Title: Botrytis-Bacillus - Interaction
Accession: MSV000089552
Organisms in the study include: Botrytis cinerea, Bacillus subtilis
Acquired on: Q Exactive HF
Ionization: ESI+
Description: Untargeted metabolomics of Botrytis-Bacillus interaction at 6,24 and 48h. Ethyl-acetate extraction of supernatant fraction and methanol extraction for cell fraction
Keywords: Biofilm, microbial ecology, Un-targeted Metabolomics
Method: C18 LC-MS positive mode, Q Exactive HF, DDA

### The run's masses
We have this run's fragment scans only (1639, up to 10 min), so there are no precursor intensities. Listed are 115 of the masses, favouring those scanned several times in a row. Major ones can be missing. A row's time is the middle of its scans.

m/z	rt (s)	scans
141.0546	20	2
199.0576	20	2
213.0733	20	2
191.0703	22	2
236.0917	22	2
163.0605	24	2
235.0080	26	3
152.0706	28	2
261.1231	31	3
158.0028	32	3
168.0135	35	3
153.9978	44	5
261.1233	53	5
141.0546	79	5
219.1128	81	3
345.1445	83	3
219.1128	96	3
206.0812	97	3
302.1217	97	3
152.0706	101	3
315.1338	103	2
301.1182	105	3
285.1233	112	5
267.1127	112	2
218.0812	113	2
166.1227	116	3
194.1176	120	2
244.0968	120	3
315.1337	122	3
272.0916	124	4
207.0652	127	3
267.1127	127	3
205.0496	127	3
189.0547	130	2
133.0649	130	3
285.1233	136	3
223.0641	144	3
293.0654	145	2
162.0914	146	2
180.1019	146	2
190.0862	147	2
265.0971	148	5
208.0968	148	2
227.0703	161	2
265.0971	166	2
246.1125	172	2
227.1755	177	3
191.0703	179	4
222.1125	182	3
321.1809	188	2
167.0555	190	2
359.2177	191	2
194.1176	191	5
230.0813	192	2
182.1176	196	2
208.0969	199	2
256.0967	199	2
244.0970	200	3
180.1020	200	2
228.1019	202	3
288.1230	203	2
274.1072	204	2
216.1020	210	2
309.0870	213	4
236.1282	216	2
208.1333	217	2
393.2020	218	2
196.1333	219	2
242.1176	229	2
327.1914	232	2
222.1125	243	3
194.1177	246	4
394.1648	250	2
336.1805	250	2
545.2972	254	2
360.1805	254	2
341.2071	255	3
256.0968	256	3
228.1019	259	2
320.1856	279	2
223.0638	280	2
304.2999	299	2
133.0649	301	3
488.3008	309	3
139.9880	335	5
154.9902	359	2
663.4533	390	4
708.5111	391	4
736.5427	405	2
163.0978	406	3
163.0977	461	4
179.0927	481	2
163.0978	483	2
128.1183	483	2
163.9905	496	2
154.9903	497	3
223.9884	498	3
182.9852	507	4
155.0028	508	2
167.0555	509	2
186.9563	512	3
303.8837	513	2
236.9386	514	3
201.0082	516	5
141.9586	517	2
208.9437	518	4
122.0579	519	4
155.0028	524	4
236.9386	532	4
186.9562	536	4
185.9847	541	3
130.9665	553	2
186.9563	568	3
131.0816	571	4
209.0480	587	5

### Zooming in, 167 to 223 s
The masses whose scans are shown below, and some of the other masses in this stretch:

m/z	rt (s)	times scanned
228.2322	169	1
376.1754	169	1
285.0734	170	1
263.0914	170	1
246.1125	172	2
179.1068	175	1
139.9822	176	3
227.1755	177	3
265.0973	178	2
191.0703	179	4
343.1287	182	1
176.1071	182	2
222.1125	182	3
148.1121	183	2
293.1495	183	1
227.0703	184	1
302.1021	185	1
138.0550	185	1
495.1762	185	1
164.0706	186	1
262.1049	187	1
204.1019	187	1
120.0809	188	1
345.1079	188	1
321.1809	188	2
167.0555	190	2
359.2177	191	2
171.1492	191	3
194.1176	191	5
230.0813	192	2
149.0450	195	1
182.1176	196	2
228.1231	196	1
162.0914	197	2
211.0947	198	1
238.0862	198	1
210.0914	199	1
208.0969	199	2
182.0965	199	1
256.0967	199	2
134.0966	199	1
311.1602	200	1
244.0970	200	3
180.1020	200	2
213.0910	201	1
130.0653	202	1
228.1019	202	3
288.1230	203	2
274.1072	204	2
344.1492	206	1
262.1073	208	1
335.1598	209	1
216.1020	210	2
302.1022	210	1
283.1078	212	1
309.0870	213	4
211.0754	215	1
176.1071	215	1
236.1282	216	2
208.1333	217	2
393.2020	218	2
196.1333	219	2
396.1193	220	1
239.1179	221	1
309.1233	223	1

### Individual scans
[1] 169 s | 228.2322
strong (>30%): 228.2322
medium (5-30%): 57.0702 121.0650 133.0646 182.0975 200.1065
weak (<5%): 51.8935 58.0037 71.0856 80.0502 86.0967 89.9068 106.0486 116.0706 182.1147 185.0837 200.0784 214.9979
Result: The ion is C14H30NO+. This scan alone may not settle the call.

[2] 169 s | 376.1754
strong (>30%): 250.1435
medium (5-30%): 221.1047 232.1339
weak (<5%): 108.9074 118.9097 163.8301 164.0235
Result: Best ion formula, uncertain: C20H26NO6+.
Assigned peaks: m/z 232.1339 C14H18NO2+; m/z 250.1435 C14H20NO3+

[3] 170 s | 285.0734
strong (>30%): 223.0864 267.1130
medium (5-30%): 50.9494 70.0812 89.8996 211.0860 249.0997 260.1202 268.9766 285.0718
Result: The ion is C14H14NaO5+. This ion alone may not settle the call. Much of the strong signal is not assigned to this ion.

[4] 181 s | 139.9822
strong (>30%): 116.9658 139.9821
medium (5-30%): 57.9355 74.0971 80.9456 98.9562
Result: Reads as inorganic or metal-containing ion.

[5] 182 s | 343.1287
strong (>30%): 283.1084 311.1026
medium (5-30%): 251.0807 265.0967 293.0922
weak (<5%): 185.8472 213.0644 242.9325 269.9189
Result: Ion C18H19N2O5+, likely [M+H]+ of C18H18N2O5; structure open.
Assigned peaks: m/z 265.0967 C16H13N2O2+ (loss of C2H6O3); m/z 283.1084 C16H15N2O3+ (loss of C2H4O2); m/z 293.0922 C17H13N2O3+; m/z 311.1026 C17H15N2O4+ (loss of CH4O)

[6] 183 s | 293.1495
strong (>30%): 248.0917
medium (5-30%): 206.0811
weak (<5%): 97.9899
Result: Best ion formula, uncertain: C15H21N2O4+.
Assigned peaks: m/z 206.0811 C11H12NO3+ (loss of C4H9NO); m/z 248.0917 C13H14NO4+ (loss of C2H7N)

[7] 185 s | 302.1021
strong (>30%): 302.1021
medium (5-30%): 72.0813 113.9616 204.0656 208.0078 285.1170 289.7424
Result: The ion is C16H16NO5+. This scan alone may not settle the call.

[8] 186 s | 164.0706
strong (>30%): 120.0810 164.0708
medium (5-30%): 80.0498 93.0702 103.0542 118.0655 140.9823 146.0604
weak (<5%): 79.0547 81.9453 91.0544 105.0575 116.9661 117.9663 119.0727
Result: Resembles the [M+H]+ spectrum of 5-Hydroxy-2-methyl-1H-indole-3-carboxylic acid (Cc1[nH]c2ccc(O)cc2c1C(=O)O, m/z 192.0655); the precursor differs by -CO. So [M+H]+ of C9H9NO2. The formula is firmer than the structure.
Assigned peaks: m/z 79.0547 C6H7+ (loss of C3H3NO2); m/z 93.0702 C7H9+ (loss of C2HNO2); m/z 103.0542 C8H7+ (loss of CH3NO2); m/z 118.0655 C8H8N+ (loss of CH2O2); m/z 120.0810 C8H10N+ (loss of CO2); m/z 146.0604 C9H8NO+ (loss of H2O); m/z 164.0708 C9H10NO2+ (precursor)

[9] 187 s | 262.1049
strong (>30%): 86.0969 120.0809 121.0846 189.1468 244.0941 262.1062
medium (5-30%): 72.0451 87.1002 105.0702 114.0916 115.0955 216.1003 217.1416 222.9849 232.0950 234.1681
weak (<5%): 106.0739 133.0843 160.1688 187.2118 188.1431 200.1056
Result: Ion C12H17NNaO4+, likely [M+Na]+ of C12H17NO4; structure open. Likely class: Carboxylic acids and derivatives.
Assigned peaks: m/z 72.0451 C3H6NO+; m/z 86.0969 C5H12N+; m/z 105.0702 C8H9+; m/z 114.0916 C6H12NO+; m/z 120.0809 C8H10N+; m/z 216.1003 C11H15NNaO2+ (loss of CH2O2); m/z 232.0950 C11H15NNaO3+ (loss of CH2O); m/z 244.0941 C12H15NNaO3+ (loss of H2O); m/z 262.1062 C12H17NNaO4+ (precursor)

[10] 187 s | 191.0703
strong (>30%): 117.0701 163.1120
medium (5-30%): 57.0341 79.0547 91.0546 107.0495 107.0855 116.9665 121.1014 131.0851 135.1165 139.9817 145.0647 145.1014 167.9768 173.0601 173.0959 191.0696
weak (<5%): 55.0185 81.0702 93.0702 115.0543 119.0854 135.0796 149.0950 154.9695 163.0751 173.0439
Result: The ion is C11H11O3+. This scan alone may not settle the call.
Assigned peaks: m/z 57.0341 C3H5O+; m/z 79.0547 C6H7+; m/z 91.0546 C7H7+; m/z 93.0702 C7H9+ (loss of C4H2O3); m/z 107.0495 C7H7O+ (loss of C4H4O2); m/z 107.0855 C8H11+ (loss of C3O3); m/z 115.0543 C9H7+ (loss of C2H4O3); m/z 117.0701 C9H9+ (loss of C2H2O3); m/z 119.0854 C9H11+ (loss of C2O3); m/z 145.0647 C10H9O+ (loss of CH2O2); m/z 163.0751 C10H11O2+ (loss of CO); m/z 173.0601 C11H9O2+ (loss of H2O); m/z 191.0696 C11H11O3+ (precursor)

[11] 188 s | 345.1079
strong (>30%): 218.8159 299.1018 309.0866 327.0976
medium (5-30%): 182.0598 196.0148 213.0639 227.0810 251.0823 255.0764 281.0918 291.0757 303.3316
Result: Ion C17H17N2O6+, likely [M+H]+ of C17H16N2O6; structure open.
Assigned peaks: m/z 182.0598 C12H8NO+; m/z 227.0810 C13H11N2O2+; m/z 251.0823 C15H11N2O2+ (loss of C2H6O4); m/z 255.0764 C14H11N2O3+ (loss of C3H6O3); m/z 281.0918 C16H13N2O3+ (loss of CH2O2 + H2O); m/z 309.0866 C17H13N2O4+ (loss of 2 H2O); m/z 327.0976 C17H15N2O5+ (loss of H2O)
Ranked candidates for C17H16N2O6 [M+H]+: 0.11 O=C(O)c1cc2c([nH]c3ccccc32)c(C(=O)CC(O)C(O)CO)n1 (in silico); 0.03 O=Cc1cc2c([nH]c3ccccc32)c(C(=O)C(O)C(O)C(O)CO)n1 (in silico); 0.86 other

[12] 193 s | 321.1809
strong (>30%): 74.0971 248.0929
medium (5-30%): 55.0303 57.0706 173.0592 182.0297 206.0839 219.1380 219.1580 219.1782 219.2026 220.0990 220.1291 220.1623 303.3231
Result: Ion C17H25N2O4+, likely [M+H]+ of C17H24N2O4; structure open. This scan alone may not settle the call.
Assigned peaks: m/z 57.0706 C4H9+; m/z 74.0971 C4H12N+; m/z 173.0592 C11H9O2+; m/z 219.1380 C14H19O2+; m/z 248.0929 C13H14NO4+ (loss of C4H11N)
Ranked candidates for C17H24N2O4 [M+H]+: 0.11 CC(C)(C)NC(=O)C(CCC(=O)O)NC(=O)Cc1ccccc1; 0.06 CC(C)CNC(=O)C(CCC(=O)O)NC(=O)Cc1ccccc1; 0.04 N-butyl-3-cyclohexyl-2-hydroxy-5-nitrobenzamide, CCCCNC(=O)c1cc([N+](=O)[O-])cc(C2CCCCC2)c1O; 0.79 other

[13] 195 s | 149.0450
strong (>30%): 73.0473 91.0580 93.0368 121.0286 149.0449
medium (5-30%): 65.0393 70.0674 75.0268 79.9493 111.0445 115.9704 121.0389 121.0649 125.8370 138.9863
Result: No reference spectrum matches. No confident formula. Fragments with one fitting formula: 111.0445 C6H7O2+.

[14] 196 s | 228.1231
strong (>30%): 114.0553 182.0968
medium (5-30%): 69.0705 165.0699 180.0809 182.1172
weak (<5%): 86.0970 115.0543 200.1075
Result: Best ion formula, uncertain: C11H18NO4+.

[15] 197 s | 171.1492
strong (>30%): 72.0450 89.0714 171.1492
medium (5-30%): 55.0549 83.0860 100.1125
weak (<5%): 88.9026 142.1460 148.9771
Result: Ion C9H19N2O+, likely [M+H]+ of C9H18N2O; structure open.
Assigned peaks: m/z 55.0549 C4H7+; m/z 72.0450 C3H6NO+ (loss of C6H13N); m/z 83.0860 C6H11+ (loss of C3H8N2O); m/z 89.0714 C3H9N2O+ (loss of C6H10); m/z 100.1125 C6H14N+ (loss of C3H5NO); m/z 171.1492 C9H19N2O+ (precursor)
Ranked candidates for C9H18N2O [M+H]+: 0.28 3-Cyclohexyl-1,1-dimethylurea, CN(C)C(=O)NC1CCCCC1; 0.72 other

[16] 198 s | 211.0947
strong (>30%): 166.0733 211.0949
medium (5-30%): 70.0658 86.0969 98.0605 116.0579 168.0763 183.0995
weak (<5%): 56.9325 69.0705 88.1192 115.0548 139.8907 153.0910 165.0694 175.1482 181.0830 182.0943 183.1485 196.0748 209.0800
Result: The ion is C14H12NO+. The selected precursor is its M+1 isotope peak.

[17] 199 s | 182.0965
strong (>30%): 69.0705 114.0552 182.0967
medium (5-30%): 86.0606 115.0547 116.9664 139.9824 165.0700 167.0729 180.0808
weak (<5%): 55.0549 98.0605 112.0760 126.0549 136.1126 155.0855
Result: Ion C13H12N+, likely [M+H]+ of C13H11N; structure open.

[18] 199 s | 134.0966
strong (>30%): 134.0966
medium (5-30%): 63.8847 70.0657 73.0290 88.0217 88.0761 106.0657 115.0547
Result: The ion is C9H12N+.

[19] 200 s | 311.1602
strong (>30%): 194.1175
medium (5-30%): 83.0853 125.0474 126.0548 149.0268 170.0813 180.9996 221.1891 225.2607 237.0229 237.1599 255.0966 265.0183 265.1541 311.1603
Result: Ion C15H23N2O5+, likely [M+H]+ of C15H22N2O5; structure open. Likely class: Carboxylic acids and derivatives.
Assigned peaks: m/z 83.0853 C6H11+; m/z 126.0548 C6H8NO2+; m/z 170.0813 C8H12NO3+; m/z 194.1175 C11H16NO2+; m/z 237.1599 C13H21N2O2+ (loss of C2H2O3); m/z 311.1603 C15H23N2O5+ (precursor)

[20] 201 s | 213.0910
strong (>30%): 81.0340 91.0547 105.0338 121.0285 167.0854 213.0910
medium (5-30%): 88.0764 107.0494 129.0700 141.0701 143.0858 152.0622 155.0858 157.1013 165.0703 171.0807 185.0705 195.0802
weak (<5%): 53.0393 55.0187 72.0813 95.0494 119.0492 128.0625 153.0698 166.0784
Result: The ion is C14H13O2+.
Assigned peaks: m/z 53.0393 C4H5+; m/z 55.0187 C3H3O+; m/z 81.0340 C5H5O+; m/z 91.0547 C7H7+; m/z 105.0338 C7H5O+; m/z 107.0494 C7H7O+; m/z 121.0285 C7H5O2+ (loss of C7H8); m/z 129.0700 C10H9+ (loss of C4H4O2); m/z 141.0701 C11H9+ (loss of C3H4O2); m/z 143.0858 C11H11+ (loss of C3H2O2); m/z 155.0858 C12H11+ (loss of C2H2O2); m/z 157.1013 C12H13+ (loss of C2O2); m/z 165.0703 C13H9+ (loss of CH4O2); m/z 167.0854 C13H11+ (loss of CH2O2); m/z 171.0807 C12H11O+ (loss of C2H2O); m/z 195.0802 C14H11O+ (loss of H2O); m/z 213.0910 C14H13O2+ (precursor)

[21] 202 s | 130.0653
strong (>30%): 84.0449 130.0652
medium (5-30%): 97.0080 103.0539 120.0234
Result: Best ion formula, uncertain: C9H8N+. Much of the strong signal is not assigned to this ion.

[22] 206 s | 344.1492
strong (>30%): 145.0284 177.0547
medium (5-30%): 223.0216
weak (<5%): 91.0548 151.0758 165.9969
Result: The ion is C19H22NO5+. Likely class: Cinnamic acids and derivatives.
Assigned peaks: m/z 145.0284 C9H5O2+; m/z 151.0758 C9H11O2+; m/z 177.0547 C10H9O3+

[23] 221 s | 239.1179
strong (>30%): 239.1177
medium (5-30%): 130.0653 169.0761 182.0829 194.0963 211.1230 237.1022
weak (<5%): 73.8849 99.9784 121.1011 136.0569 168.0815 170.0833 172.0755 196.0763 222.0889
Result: Ion C15H15N2O+, likely [M+H]+ of C15H14N2O; structure open.
Assigned peaks: m/z 130.0653 C9H8N+; m/z 168.0815 C12H10N+ (loss of C3H5NO); m/z 169.0761 C11H9N2+ (loss of C4H6O); m/z 170.0833 C11H10N2+•; m/z 172.0755 C11H10NO+ (loss of C4H5N); m/z 194.0963 C14H12N+ (loss of CH3NO); m/z 196.0763 C13H10NO+ (loss of C2H5N); m/z 211.1230 C14H15N2+ (loss of CO); m/z 239.1177 C15H15N2O+ (precursor)
Ranked candidates for C15H14N2O [M+H]+: 0.08 C=C1CC2c3[nH]c4ccccc4c3CCN2C1=O; 0.03 4,6,7,12-tetrahydro-3H-indolo[2,3-a]quinolizin-2-one, O=C1C=C2c3[nH]c4ccccc4c3CCN2CC1; 0.03 O=C1CCCC2c3nc4ccccc4cc3CN12 (in silico); 0.86 other

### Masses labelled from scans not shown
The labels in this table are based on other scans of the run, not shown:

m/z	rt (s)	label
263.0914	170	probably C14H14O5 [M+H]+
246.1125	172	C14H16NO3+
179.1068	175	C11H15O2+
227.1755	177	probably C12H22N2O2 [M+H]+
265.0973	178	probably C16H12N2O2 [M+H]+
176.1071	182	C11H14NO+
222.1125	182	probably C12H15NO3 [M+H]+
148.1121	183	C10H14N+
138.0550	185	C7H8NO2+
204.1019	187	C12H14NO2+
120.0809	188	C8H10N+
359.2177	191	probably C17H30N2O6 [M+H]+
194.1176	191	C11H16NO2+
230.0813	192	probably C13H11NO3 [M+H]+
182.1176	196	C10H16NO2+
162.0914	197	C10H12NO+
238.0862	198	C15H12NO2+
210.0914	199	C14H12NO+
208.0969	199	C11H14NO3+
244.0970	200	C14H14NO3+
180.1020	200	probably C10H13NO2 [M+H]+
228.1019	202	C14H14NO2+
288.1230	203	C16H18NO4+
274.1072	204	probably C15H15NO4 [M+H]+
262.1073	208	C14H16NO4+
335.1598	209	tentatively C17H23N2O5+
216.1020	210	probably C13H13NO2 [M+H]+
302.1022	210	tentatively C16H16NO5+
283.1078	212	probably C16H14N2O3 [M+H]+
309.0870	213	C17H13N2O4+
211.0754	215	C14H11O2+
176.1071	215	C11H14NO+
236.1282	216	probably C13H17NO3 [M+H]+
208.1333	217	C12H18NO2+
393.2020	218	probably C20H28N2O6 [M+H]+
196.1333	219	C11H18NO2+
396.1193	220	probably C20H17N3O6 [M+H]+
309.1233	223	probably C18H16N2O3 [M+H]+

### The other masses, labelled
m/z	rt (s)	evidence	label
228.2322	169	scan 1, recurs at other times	probably C14H30NO+ (perhaps background, or a peak's tail)
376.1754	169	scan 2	tentatively C20H26NO6+
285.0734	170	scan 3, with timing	probably [M+Na]+ of the molecule that gives 263.0914 (C14H14O5)
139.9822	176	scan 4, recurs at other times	probably an inorganic or metal-containing ion (perhaps background, or a peak's tail)
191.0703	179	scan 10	probably C11H11O3+
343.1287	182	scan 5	probably C18H18N2O5 [M+H]+
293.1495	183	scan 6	tentatively C15H21N2O4+
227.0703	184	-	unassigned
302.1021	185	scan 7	probably C16H16NO5+
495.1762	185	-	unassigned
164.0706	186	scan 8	probably C9H9NO2 [M+H]+
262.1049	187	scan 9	probably C12H17NO4 [M+Na]+
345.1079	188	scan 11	probably C17H16N2O6 [M+H]+
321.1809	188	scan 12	probably C17H24N2O4 [M+H]+
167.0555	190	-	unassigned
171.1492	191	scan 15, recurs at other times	probably C9H18N2O [M+H]+ (perhaps background, or a peak's tail)
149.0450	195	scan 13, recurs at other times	unassigned (perhaps background, or a peak's tail)
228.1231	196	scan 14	tentatively C11H18NO4+
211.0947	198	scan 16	perhaps an isotope peak of C14H12NO+
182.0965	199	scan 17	probably C13H11N [M+H]+
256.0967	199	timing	probably [M+H-H2O]+ of the molecule that gives 274.1072 (C15H15NO4)
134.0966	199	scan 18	probably C9H12N+
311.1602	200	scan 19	probably C15H22N2O5 [M+H]+
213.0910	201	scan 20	C14H13O2+
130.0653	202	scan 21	tentatively C9H8N+ (the spectrum may be mixed)
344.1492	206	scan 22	C19H22NO5+
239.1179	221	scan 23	probably C15H14N2O [M+H]+

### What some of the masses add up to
- At 170 s, 2 masses probably come from one molecule, C14H14O5: 263.0914 [M+H]+ and 285.0734 [M+Na]+.
- At 204 s, 2 masses probably come from one molecule, C15H15NO4: 274.1072 [M+H]+ and 256.0967 [M+H-H2O]+.